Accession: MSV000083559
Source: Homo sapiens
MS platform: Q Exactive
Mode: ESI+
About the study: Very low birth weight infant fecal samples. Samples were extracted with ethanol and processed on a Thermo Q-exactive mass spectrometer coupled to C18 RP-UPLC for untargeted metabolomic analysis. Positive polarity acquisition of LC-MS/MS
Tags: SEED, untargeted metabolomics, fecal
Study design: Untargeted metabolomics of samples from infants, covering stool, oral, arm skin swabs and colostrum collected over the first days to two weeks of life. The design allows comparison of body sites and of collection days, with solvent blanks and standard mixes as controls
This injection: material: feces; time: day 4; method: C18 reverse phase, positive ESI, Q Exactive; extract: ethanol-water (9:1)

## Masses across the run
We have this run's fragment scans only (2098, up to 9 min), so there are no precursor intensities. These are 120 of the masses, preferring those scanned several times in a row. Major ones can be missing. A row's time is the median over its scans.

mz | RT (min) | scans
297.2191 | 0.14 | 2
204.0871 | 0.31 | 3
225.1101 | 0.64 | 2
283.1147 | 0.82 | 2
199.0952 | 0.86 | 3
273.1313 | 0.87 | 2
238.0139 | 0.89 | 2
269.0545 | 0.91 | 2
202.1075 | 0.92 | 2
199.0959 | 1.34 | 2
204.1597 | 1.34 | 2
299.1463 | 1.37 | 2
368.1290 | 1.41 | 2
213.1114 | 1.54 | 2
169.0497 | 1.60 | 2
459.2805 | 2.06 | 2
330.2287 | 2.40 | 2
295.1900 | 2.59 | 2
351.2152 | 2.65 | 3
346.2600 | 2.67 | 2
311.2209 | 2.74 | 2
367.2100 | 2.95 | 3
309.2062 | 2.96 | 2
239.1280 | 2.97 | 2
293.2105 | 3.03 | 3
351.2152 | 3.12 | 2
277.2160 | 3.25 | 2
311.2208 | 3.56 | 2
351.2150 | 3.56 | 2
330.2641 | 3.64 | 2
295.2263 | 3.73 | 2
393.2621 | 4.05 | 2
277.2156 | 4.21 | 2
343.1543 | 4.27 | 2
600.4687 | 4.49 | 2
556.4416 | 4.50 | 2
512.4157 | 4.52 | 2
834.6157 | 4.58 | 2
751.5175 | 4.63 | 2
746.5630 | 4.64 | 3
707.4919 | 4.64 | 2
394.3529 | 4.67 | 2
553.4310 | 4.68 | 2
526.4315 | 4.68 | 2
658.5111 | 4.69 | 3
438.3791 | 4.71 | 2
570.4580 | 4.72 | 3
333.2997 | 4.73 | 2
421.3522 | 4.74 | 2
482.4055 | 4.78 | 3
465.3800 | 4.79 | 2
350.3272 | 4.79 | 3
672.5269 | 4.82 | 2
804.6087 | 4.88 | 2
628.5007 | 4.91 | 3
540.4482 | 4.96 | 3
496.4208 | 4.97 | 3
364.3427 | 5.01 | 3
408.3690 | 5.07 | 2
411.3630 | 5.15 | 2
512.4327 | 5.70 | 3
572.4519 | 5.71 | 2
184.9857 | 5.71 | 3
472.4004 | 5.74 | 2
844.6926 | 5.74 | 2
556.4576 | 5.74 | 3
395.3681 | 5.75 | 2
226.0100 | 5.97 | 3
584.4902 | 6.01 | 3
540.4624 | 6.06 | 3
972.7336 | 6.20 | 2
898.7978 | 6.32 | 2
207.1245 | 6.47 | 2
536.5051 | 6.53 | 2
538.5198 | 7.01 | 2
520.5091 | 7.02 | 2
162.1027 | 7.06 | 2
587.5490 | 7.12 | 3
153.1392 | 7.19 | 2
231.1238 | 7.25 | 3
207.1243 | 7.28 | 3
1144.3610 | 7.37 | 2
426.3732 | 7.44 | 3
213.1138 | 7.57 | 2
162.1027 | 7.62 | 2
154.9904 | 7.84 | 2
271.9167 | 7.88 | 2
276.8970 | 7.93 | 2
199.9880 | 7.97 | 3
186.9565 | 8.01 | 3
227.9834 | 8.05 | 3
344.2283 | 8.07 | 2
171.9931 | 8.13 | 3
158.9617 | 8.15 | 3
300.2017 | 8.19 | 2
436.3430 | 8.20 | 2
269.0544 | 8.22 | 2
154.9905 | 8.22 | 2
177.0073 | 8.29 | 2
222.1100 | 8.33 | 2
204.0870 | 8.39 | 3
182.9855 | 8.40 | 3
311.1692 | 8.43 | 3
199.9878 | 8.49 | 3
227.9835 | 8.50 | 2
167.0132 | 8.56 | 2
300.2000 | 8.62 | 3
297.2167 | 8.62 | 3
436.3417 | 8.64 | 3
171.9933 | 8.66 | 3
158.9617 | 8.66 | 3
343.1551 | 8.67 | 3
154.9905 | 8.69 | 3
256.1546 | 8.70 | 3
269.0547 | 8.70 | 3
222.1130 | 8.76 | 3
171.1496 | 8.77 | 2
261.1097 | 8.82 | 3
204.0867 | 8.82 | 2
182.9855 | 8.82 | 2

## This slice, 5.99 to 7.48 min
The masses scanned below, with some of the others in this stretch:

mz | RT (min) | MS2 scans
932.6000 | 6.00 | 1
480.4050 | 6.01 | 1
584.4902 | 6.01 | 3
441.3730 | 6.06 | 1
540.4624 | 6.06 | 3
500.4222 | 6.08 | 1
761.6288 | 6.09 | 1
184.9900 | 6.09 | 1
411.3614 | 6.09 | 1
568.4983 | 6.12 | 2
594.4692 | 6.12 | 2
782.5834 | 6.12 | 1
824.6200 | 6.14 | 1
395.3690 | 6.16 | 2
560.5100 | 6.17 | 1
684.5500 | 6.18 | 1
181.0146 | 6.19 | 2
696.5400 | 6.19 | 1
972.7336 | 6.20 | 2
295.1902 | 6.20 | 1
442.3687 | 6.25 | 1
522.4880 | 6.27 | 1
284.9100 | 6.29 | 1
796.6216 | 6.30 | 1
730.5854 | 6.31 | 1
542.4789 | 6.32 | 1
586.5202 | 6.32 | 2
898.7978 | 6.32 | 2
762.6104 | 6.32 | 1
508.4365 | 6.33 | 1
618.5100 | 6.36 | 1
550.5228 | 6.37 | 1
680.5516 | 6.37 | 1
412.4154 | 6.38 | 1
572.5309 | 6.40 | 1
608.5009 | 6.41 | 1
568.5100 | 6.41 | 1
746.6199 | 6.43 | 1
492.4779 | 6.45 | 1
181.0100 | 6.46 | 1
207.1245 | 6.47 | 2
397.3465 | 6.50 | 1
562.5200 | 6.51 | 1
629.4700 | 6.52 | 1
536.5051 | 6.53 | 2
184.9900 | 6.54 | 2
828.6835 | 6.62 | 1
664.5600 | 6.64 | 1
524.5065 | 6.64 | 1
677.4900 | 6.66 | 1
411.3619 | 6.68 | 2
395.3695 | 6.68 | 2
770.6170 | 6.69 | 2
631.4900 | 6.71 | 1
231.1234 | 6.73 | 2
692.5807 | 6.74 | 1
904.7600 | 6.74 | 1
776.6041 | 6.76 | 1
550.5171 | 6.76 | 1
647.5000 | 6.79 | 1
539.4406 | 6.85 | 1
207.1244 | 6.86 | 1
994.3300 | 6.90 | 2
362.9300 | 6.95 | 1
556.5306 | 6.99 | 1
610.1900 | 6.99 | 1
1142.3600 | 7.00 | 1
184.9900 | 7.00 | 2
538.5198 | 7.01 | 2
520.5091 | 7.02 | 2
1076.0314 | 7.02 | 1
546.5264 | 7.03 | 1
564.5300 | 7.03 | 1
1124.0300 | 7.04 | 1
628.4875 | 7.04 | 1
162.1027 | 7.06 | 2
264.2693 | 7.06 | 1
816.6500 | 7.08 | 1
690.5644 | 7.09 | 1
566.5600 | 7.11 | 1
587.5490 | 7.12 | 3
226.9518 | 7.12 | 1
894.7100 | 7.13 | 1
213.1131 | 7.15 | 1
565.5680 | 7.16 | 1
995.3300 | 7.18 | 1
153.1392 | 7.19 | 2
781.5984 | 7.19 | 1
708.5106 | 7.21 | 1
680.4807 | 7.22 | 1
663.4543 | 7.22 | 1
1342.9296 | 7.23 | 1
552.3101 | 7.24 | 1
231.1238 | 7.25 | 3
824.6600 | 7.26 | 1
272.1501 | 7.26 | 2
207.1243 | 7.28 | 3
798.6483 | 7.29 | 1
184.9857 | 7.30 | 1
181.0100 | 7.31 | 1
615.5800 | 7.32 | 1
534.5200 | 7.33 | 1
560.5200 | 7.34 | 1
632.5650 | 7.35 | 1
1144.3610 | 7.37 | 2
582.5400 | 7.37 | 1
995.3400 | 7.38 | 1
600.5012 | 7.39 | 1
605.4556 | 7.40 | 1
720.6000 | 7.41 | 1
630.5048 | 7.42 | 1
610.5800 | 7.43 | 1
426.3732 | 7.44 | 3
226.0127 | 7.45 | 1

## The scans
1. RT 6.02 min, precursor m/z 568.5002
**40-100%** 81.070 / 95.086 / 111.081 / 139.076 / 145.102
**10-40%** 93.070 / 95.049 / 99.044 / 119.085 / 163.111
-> Low-mass fragments fit 145.102 C11H13+, 119.085 C9H11+, 95.086 C7H11+, 93.070 C7H9+, 81.070 C6H9+. Formula: undetermined. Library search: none.

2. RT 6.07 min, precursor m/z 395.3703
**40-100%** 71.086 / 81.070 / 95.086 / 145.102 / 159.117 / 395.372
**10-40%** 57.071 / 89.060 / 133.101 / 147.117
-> Low-mass fragments fit 159.117 C12H15+, 145.102 C11H13+, 95.086 C7H11+, 81.070 C6H9+, 71.086 C5H11+. Formula: undetermined. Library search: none.

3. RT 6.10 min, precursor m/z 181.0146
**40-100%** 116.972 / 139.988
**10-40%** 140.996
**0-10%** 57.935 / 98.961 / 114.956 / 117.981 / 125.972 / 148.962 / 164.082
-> Reads as inorganic or metal-containing ion.

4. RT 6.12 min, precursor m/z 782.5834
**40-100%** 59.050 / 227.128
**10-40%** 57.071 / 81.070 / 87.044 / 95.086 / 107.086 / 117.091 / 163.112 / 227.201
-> Low-mass fragments fit 107.086 C8H11+, 95.086 C7H11+, 87.044 C4H7O2+, 81.070 C6H9+, 59.050 C3H7O+. Formula: undetermined. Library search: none.

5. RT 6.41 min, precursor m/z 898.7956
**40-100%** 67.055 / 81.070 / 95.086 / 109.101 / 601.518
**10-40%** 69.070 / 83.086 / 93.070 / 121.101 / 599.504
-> Low-mass fragments fit 109.101 C8H13+, 95.086 C7H11+, 81.070 C6H9+, 69.070 C5H9+, 67.055 C5H7+. Formula: undetermined. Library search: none.

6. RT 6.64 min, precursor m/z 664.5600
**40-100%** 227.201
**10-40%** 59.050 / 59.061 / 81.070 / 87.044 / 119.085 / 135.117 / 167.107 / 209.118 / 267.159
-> Low-mass fragments fit 135.117 C10H15+, 119.085 C9H11+, 87.044 C4H7O2+, 81.070 C6H9+, 59.050 C3H7O+. Formula: undetermined. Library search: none.

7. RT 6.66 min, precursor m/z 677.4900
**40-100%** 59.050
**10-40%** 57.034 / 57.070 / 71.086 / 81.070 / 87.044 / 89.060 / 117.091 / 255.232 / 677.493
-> Low-mass fragments fit 89.060 C4H9O2+, 87.044 C4H7O2+, 59.050 C3H7O+, 57.070 C4H9+, 57.034 C3H5O+. Formula: undetermined. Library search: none.

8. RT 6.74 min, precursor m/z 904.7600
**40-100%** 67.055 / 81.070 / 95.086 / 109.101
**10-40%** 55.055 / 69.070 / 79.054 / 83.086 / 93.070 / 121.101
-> Low-mass fragments fit 109.101 C8H13+, 95.086 C7H11+, 81.070 C6H9+, 69.070 C5H9+, 67.055 C5H7+. Formula: undetermined. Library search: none.

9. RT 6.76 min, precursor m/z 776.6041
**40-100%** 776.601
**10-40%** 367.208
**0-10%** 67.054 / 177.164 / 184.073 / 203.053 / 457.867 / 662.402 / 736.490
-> Tentatively the lipid HexCer 38:2;O2 (C44H83NO8, [M+Na]+). A better scan would help confirm this.

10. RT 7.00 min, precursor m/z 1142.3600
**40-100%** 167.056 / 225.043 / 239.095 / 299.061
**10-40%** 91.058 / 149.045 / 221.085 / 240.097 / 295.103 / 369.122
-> Reads as siloxane background ion.

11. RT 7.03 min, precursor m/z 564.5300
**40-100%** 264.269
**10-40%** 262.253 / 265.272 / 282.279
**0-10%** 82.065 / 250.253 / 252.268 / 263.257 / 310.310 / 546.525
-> C36H70NO3+; most likely C36H69NO3 as [M+H]+. No structure assigned. Class: Sphingolipids.

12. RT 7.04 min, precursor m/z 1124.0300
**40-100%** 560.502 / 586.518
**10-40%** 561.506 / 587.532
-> Ion formula probably C72H135N2O6+. Another ion of the same compound would help confirm this. Much of the strong signal is not assigned to this ion.

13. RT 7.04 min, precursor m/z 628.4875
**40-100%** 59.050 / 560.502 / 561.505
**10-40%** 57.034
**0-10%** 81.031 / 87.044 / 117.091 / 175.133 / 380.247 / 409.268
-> Low-mass fragments fit 59.050 C3H7O+, 57.034 C3H5O+. Formula: undetermined. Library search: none.

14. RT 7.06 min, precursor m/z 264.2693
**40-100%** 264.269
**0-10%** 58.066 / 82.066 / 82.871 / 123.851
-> Peaks explained: 82.066 C5H8N+, 58.066 C3H8N+. Ion formula probably C18H34N+. Possibly formed in the source.

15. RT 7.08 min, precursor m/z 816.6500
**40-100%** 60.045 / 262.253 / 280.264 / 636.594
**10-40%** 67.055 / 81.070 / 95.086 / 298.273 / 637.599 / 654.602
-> C46H90NO10+; most likely C46H89NO10 as [M+H]+. No structure assigned.

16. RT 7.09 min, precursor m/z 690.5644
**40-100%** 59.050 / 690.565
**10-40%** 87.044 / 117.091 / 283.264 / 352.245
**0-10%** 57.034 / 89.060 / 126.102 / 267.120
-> Low-mass fragments fit 126.102 C6H12N3+, 89.060 C4H9O2+, 87.044 C4H7O2+, 59.050 C3H7O+, 57.034 C3H5O+. Formula: undetermined. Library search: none.

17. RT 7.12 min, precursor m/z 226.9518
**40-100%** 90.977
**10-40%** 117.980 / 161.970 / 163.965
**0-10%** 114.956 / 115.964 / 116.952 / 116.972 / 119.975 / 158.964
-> Reads as salt cluster ion.

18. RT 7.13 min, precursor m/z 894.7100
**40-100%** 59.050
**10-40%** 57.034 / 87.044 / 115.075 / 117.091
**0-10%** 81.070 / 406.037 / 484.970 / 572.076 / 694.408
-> Low-mass fragments fit 87.044 C4H7O2+, 81.070 C6H9+, 59.050 C3H7O+, 57.034 C3H5O+. Formula: undetermined. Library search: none.

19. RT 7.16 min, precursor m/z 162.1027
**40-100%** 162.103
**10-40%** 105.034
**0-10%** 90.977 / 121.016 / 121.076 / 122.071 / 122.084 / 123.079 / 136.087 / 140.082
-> Peaks explained: 136.087 C7H10N3+, 122.071 C6H8N3+, 121.076 C7H9N2+. C9H12N3+; most likely C9H11N3 as [M+H]+. No structure assigned.

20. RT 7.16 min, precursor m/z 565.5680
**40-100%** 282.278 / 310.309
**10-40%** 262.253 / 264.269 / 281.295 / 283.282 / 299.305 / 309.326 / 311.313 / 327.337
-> Assigned product ions: 310.309 C20H40NO+, 282.278 C18H36NO+, 262.253 C18H32N+. Likely N-[2-(hexadecanoylamino)ethyl]octadecanamide, CCCCCCCCCCCCCCCCCC(=O)NCCNC(=O)CCCCCCCCCCCCCCC or a close isomer (C36H72N2O2, [M+H]+).

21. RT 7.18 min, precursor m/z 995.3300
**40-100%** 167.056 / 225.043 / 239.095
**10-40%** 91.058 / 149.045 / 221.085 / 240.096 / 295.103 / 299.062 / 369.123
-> Reads as siloxane background ion.

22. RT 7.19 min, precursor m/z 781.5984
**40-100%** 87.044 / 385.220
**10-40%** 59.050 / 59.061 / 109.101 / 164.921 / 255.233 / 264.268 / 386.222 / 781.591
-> Low-mass fragments fit 109.101 C8H13+, 87.044 C4H7O2+, 59.061 C2H7N2+, 59.050 C3H7O+. Formula: undetermined. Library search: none.

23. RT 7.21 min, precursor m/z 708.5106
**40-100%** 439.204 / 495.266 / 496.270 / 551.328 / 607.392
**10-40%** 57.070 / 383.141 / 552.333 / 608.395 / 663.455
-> Losses from the precursor: C2H7N to 663.455. Low-mass fragments fit 57.070 C4H9+. Formula: undetermined. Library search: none.

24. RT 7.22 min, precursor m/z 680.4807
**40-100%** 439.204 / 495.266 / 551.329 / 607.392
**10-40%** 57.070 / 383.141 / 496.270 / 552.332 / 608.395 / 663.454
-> Losses from the precursor: NH3 to 663.454. [M+NH4]+ of C42H63O4P, probably Tris(2,4-di-tert-butylphenyl)phosphate, CC(C)(C)c1ccc(OP(=O)(Oc2ccc(C(C)(C)C)cc2C(C)(C)C)Oc2ccc(C(C)(C)C)cc2C(C)(C)C)c(C(C)(C)C)c1. Class: Organic phosphoric acids and derivatives.
Ranked candidates for C42H63O4P [M+NH4]+: Tris(2,4-di-tert-butylphenyl)phosphate, CC(C)(C)c1ccc(OP(=O)(Oc2ccc(C(C)(C)C)cc2C(C)(C)C)Oc2ccc(C(C)(C)C)cc2C(C)(C)C)c(C(C)(C)C)c1: 0.86 | other: 0.14

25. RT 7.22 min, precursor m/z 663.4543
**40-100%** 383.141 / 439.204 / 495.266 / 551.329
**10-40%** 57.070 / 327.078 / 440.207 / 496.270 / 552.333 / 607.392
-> Comes out with scan 24, and together they fit one molecule, C42H63O4P, as [M+NH4]+ there and [M+H]+ here. Assigned product ions: 607.392 C38H56O4P+, 551.329 C34H48O4P+, 495.266 C30H40O4P+, 439.204 C26H32O4P+, 383.141 C22H24O4P+, 327.078 C18H16O4P+. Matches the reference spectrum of Tris(2,4-di-tert-butylphenyl)phosphate. Formula C42H63O4P, ion [M+H]+, structure CC(C)(C)c1ccc(OP(=O)(Oc2ccc(C(C)(C)C)cc2C(C)(C)C)Oc2ccc(C(C)(C)C)cc2C(C)(C)C)c(C(C)(C)C)c1. Class: Organic phosphoric acids and derivatives.

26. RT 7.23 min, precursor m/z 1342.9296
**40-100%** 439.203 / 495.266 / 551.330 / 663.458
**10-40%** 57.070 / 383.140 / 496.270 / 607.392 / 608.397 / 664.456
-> Elutes with scan 24, and the two masses fit one molecule, C42H63O4P, as [M+NH4]+ there and [2M+NH4]+ here. [2M+NH4]+ of C42H63O4P, probably Tris(2,4-di-tert-butylphenyl)phosphate, CC(C)(C)c1ccc(OP(=O)(Oc2ccc(C(C)(C)C)cc2C(C)(C)C)Oc2ccc(C(C)(C)C)cc2C(C)(C)C)c(C(C)(C)C)c1. Class: Organic phosphoric acids and derivatives. Another ion of the same compound would help confirm this.

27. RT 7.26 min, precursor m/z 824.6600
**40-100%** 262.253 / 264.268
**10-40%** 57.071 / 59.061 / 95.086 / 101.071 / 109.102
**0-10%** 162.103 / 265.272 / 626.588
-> Fragment formulas: 264.268 C18H34N+, 262.253 C18H32N+. C48H90NO9+; most likely C48H89NO9 as [M+H]+. No structure assigned. Class: Sphingolipids.

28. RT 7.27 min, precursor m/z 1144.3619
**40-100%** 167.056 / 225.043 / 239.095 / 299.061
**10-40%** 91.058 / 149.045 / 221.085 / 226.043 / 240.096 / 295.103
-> Reads as siloxane background ion.

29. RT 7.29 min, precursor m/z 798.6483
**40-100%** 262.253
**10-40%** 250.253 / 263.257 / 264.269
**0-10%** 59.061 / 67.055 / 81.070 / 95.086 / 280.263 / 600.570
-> Tentatively the lipid HexCer 40:2;O3 (C46H87NO9, [M+H]+). A better scan would help confirm this.

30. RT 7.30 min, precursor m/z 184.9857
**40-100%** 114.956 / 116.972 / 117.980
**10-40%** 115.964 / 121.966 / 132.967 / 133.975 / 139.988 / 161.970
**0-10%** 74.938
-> Reads as inorganic or metal-containing ion.

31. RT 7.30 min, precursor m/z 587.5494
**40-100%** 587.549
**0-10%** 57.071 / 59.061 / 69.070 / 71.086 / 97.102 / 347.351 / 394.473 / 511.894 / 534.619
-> Elutes with scan 20, and the two masses fit one molecule, C36H72N2O2, as [M+H]+ there and [M+Na]+ here. [M+Na]+ of C36H72N2O2; a weak lead is N-[2-(hexadecanoylamino)ethyl]octadecanamide, CCCCCCCCCCCCCCCCCC(=O)NCCNC(=O)CCCCCCCCCCCCCCC or something close to it. Another ion of the same compound would help confirm this.

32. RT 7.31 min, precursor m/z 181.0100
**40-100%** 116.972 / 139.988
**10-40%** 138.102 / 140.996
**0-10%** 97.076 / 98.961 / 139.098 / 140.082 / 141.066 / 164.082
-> Formula: undetermined. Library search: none.

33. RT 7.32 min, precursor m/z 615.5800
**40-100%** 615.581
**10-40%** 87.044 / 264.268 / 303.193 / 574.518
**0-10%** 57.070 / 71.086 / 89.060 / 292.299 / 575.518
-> Likely CCCCCCCCCCCCCCCCCC(=O)NCCNC(=O)CCCCCCCCCCCCCCCCC or a close isomer (C38H76N2O2, [M+Na]+). Class: Fatty Acyls. Another ion of the same compound would help confirm this.

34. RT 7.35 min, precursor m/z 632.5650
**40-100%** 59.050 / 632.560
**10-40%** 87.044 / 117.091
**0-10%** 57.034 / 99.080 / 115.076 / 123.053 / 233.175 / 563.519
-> Low-mass fragments fit 87.044 C4H7O2+, 59.050 C3H7O+, 57.034 C3H5O+. Candidate ion formulas, none certain: C40H74NO4+, score 0.33. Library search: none.

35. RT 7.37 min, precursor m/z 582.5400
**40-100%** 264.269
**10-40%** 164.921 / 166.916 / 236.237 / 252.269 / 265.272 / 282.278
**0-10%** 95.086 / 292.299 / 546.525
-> Low-mass fragments fit 95.086 C7H11+. Formula: undetermined. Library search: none.

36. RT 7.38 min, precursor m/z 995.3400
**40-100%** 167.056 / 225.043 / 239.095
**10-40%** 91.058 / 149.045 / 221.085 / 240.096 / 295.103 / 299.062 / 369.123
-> Reads as siloxane background ion.

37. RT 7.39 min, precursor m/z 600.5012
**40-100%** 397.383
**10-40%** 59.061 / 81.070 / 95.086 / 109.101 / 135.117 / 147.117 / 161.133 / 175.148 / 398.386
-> C38H66NO4+; most likely C38H62O4 as [M+NH4]+. No structure assigned. A better scan would help confirm this.

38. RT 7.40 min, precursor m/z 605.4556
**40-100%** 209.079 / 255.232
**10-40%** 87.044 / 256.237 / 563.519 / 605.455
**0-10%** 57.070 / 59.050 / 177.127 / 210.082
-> Appears at about the same time as scan 37, and the two masses fit one molecule, C38H62O4, as [M+NH4]+ there and [M+Na]+ here. The ion is then C38H62NaO4+.

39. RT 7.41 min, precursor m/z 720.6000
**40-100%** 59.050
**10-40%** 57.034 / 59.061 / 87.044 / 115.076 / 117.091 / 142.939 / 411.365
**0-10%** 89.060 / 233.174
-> Low-mass fragments fit 87.044 C4H7O2+, 59.061 C2H7N2+, 59.050 C3H7O+, 57.034 C3H5O+. Formula: undetermined. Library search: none.

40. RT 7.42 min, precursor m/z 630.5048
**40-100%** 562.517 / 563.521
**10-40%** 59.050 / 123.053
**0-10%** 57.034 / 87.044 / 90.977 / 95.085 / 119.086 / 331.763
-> Reads as inorganic or metal-containing ion.

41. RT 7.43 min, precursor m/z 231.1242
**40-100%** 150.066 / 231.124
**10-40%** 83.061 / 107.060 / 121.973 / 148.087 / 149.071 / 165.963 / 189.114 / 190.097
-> Losses from the precursor: C2H2O to 189.114. Ion formula C12H15N4O+; adduct and structure open. A better scan would help confirm this.

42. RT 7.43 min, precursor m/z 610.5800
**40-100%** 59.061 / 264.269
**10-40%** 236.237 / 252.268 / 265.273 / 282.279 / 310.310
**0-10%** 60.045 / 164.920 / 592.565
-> Ion formula probably C38H76NO4+. Class: Sphingolipids.

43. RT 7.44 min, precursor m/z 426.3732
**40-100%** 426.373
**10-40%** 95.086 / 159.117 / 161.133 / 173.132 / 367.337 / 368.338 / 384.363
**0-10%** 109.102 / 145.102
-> Losses from the precursor: C2H2O to 384.363. Ion formula probably C29H48NO+. Class: Steroids and steroid derivatives.
Ranked candidates: CC(=O)NC1CCC2(C)C(=CC=C3C2CCC2(C)C3CCC2C(C)CCCC(C)C)C1 as [M+H]+: 0.07 | CC(=O)NC1CC2C3CCC(C(C)CCCC(C)C)C3(C)CCC2C2(C)CCC(O)CC12O as [M+H-2H2O]+: 0.04 | other: 0.89

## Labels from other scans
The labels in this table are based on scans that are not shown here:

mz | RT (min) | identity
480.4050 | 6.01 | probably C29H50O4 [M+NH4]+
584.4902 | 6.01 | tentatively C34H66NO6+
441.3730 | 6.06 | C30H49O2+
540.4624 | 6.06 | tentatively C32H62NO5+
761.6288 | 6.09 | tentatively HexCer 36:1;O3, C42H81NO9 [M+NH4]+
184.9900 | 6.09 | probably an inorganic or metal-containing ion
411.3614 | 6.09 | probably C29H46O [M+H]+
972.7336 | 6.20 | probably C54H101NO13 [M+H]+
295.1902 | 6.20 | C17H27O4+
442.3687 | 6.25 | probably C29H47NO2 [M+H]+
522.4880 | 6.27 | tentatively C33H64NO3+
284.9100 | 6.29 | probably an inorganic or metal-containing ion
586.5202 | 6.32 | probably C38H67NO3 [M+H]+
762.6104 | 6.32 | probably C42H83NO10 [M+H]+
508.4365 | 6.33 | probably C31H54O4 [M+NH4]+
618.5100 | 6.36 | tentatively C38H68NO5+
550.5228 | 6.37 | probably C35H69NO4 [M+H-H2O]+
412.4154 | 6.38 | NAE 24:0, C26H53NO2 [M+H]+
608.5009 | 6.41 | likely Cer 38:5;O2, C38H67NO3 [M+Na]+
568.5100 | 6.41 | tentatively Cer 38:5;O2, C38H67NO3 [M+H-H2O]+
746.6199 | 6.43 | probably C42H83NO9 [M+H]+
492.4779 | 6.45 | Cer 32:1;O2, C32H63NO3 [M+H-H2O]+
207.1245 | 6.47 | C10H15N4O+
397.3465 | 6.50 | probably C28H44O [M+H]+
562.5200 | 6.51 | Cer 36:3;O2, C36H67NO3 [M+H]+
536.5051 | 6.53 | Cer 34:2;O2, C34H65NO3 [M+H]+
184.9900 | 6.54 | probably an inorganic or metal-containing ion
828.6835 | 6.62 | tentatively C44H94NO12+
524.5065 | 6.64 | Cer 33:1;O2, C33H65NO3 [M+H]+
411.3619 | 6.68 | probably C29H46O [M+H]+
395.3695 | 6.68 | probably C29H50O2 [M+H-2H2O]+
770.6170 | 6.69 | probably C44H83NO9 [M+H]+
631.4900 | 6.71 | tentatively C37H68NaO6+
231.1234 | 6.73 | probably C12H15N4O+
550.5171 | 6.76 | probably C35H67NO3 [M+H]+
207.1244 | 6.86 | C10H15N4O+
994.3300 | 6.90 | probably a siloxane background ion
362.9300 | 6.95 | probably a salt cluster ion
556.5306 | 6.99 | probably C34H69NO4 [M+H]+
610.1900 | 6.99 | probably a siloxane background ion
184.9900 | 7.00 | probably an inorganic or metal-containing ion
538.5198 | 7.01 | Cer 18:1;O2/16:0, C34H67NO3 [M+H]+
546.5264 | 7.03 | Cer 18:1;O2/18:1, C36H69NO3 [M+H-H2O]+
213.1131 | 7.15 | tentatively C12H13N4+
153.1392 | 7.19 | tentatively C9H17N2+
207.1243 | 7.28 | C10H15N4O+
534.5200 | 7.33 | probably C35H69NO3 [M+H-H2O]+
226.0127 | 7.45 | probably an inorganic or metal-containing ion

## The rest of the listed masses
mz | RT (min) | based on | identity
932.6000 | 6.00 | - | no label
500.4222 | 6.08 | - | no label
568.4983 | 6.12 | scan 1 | no label
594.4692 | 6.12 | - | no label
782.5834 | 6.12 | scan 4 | no label
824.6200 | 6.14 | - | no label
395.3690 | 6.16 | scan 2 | no label
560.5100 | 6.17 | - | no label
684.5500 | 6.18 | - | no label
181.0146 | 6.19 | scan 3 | probably an inorganic or metal-containing ion
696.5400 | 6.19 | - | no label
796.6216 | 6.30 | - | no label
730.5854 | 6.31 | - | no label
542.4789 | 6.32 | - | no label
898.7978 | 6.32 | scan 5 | no label
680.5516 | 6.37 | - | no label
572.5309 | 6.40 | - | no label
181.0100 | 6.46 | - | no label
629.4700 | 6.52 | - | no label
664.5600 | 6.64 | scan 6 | no label
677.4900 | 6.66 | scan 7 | no label
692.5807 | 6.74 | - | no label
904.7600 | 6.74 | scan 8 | no label
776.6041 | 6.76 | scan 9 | tentatively HexCer 38:2;O2, C44H83NO8 [M+Na]+
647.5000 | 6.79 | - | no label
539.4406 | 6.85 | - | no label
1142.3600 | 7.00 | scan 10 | probably a siloxane background ion
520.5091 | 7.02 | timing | probably [M+H-H2O]+ of the molecule that gives 538.5198 (Cer 18:1;O2/16:0)
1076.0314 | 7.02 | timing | probably [2M+H]+ of the molecule that gives 538.5198 (Cer 18:1;O2/16:0)
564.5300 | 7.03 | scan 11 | probably C36H69NO3 [M+H]+
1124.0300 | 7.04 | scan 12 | tentatively C72H135N2O6+ (the spectrum may be mixed)
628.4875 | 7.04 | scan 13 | no label
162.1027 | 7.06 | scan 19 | probably C9H11N3 [M+H]+
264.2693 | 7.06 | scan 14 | tentatively C18H34N+
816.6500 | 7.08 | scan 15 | probably C46H89NO10 [M+H]+
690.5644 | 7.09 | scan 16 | no label
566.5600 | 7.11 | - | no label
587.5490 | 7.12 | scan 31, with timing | probably [M+Na]+ of the molecule that gives 565.5680 (likely N-[2-(hexadecanoylamino)ethyl]octadecanamide or an isomer), usually a lab contaminant
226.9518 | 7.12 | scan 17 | probably a salt cluster ion
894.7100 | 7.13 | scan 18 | no label
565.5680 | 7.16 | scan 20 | likely N-[2-(hexadecanoylamino)ethyl]octadecanamide or an isomer, C36H72N2O2 [M+H]+, usually a lab contaminant
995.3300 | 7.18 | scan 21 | probably a siloxane background ion
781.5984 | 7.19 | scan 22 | no label
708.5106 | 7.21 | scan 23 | no label
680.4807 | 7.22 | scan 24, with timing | probably [M+NH4]+ of the molecule that gives 663.4543 (putatively Tris(2,4-di-tert-butylphenyl)phosphate), usually a lab contaminant
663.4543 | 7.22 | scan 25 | putatively Tris(2,4-di-tert-butylphenyl)phosphate, C42H63O4P [M+H]+, usually a lab contaminant
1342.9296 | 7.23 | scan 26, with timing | probably [2M+NH4]+ of the molecule that gives 663.4543 (putatively Tris(2,4-di-tert-butylphenyl)phosphate), usually a lab contaminant
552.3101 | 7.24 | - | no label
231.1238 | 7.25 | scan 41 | probably C12H15N4O+
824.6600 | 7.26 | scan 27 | probably C48H89NO9 [M+H]+
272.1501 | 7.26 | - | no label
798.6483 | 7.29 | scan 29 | tentatively HexCer 40:2;O3, C46H87NO9 [M+H]+
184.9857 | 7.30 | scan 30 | probably an inorganic or metal-containing ion
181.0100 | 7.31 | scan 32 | no label
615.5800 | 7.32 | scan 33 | likely CCCCCCCCCCCCCCCCCC(=O)NCCNC(=O)CCCCCCCCCCCCCCCCC or an isomer, C38H76N2O2 [M+Na]+, usually a lab contaminant
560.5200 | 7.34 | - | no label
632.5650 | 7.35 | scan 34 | no label
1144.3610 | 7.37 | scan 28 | probably a siloxane background ion
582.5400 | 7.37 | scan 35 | no label
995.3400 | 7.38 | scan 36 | probably a siloxane background ion
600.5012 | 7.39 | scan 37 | probably C38H62O4 [M+NH4]+
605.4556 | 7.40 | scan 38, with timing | probably [M+Na]+ of the molecule that gives 600.5012 (C38H62O4)
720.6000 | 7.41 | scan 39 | no label
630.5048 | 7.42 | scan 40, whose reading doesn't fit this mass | no label
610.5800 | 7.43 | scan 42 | tentatively C38H76NO4+
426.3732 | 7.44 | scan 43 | tentatively C29H48NO+

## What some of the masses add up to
- At 7.01 min, 3 masses probably come from one molecule, Cer 18:1;O2/16:0 (C34H67NO3): 538.5198 [M+H]+, 520.5091 [M+H-H2O]+ and 1076.0314 [2M+H]+.
- At 7.16 min, 2 masses probably come from one molecule, likely N-[2-(hexadecanoylamino)ethyl]octadecanamide or an isomer (C36H72N2O2), usually a lab contaminant: 565.5680 [M+H]+ and 587.5490 [M+Na]+.
- At 7.22 min, 3 masses probably come from one molecule, putatively Tris(2,4-di-tert-butylphenyl)phosphate (C42H63O4P), usually a lab contaminant: 663.4543 [M+H]+, 680.4807 [M+NH4]+ and 1342.9296 [2M+NH4]+.
- At 7.39 min, 2 masses probably come from one molecule, C38H62O4: 600.5012 [M+NH4]+ and 605.4556 [M+Na]+.